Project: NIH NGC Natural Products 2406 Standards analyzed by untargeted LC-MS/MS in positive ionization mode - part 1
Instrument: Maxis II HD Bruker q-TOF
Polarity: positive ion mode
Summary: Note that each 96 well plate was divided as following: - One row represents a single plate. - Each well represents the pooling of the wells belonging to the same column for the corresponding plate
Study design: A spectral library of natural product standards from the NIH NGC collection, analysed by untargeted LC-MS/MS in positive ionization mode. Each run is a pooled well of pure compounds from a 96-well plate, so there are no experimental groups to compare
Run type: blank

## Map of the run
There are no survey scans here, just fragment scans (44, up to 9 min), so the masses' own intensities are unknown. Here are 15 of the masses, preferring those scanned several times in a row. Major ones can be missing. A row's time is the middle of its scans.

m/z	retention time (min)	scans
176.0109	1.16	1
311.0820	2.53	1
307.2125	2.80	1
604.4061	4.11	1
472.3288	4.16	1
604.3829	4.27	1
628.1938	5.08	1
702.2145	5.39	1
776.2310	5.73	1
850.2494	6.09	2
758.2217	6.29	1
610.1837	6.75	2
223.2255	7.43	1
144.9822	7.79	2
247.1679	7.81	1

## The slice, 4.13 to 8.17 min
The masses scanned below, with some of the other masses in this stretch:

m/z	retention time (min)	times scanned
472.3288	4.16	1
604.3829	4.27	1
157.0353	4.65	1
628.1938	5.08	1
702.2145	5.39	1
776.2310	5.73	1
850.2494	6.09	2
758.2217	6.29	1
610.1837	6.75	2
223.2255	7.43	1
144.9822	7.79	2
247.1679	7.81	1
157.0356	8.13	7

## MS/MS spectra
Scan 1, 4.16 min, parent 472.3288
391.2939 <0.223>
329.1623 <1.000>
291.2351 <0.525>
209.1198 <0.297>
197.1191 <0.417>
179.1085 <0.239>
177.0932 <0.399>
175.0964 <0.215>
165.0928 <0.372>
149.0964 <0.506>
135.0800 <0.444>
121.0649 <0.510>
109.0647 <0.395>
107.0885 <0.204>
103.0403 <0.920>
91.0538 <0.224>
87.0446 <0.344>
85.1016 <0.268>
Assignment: Best ion formula, uncertain: C25H46NO7+. This scan alone may not settle the call.
Peak assignments:
85.1016 C6H13+
87.0446 C4H7O2+
91.0538 C7H7+
103.0403 C4H7O3+
109.0647 C7H9O+
121.0649 C8H9O+
135.0800 C9H11O+
149.0964 C10H13O+
165.0928 C10H13O2+
175.0964 C8H15O4+
179.1085 C11H15O2+
197.1191 C11H17O3+
291.2351 C19H31O2+
329.1623 C16H25O7+

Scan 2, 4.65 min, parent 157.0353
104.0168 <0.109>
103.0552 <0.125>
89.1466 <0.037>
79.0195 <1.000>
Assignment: The ion is C4H13O2S2+. This scan alone may not settle the call.
Peak assignments:
79.0195 C2H7OS+ (loss of C2H6OS)

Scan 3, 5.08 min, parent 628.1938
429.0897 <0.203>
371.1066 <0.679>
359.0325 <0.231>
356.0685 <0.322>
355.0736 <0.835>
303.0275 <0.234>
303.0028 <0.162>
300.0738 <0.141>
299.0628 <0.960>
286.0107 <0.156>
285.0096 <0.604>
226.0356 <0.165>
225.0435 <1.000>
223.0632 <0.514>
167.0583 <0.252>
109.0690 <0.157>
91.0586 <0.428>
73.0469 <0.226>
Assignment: Reads as siloxane background ion.

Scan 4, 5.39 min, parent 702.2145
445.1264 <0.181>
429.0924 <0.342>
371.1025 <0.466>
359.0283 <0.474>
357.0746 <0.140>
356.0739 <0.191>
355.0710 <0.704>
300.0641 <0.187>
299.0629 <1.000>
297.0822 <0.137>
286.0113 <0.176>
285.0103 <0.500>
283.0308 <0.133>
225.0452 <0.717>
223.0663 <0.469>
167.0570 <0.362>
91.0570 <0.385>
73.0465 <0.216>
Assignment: Reads as siloxane background ion.

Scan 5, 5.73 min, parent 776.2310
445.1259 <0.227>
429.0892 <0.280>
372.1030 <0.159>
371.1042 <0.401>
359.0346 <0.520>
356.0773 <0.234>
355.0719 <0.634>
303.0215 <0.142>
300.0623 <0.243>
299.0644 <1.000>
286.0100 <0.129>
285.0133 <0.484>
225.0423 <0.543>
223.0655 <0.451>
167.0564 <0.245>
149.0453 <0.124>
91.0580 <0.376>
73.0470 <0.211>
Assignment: Reads as siloxane background ion.

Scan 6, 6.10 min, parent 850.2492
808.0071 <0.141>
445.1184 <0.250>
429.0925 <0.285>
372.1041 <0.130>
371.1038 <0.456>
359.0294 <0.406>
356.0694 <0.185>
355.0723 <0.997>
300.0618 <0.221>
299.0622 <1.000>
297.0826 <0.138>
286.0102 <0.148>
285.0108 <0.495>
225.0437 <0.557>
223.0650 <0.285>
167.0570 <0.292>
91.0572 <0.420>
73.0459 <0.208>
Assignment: Reads as siloxane background ion.

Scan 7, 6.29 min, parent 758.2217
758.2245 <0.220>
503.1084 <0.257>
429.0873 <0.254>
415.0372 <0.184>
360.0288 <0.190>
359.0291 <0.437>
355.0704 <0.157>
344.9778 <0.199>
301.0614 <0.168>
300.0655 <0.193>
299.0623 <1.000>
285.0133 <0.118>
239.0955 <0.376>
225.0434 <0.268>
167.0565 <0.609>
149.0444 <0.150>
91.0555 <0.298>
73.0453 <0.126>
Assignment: Reads as siloxane background ion.

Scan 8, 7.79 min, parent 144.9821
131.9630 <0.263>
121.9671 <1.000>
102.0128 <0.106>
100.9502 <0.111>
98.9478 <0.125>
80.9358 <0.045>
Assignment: Reads as inorganic or metal-containing ion. This scan alone may not settle the call.

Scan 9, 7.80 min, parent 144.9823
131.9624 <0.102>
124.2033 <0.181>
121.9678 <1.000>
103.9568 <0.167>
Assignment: Reads as inorganic or metal-containing ion. This scan alone may not settle the call.

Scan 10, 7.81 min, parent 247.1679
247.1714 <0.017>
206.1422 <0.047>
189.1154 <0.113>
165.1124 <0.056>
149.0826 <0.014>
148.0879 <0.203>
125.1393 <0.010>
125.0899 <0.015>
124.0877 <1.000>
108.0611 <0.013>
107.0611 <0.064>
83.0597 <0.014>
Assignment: Best ion formula, uncertain: C12H19N6+.
Peak assignments:
107.0611 C6H7N2+
124.0877 C6H10N3+
148.0879 C8H10N3+ (loss of C4H9N3)
165.1124 C8H13N4+ (loss of C4H6N2)
189.1154 C10H13N4+ (loss of C2H6N2)
206.1422 C10H16N5+ (loss of C2H3N)

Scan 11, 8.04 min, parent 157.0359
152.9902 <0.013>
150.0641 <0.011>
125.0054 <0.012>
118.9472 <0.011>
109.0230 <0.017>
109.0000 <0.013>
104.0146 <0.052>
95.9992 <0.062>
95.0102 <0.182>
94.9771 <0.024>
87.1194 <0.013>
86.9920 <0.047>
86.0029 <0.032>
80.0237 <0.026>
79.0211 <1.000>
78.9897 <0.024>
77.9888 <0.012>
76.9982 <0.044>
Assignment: Best ion formula, uncertain: C4H13O2S2+. This scan alone may not settle the call.
Peak assignments:
79.0211 C2H7OS+ (loss of C2H6OS)

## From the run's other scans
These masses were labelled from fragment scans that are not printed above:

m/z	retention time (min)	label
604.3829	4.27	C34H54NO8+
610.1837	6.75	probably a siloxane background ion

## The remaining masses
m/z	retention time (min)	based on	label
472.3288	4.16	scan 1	tentatively C25H46NO7+
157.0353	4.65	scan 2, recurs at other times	probably C4H13O2S2+ (perhaps background, or a peak's tail)
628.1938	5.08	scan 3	probably a siloxane background ion
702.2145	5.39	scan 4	probably a siloxane background ion
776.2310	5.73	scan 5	probably a siloxane background ion
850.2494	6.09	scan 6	probably a siloxane background ion
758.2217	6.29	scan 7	probably a siloxane background ion
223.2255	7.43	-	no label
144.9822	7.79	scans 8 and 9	probably an inorganic or metal-containing ion
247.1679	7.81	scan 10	tentatively C12H19N6+
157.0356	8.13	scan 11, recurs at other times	tentatively C4H13O2S2+ (perhaps background, or a peak's tail)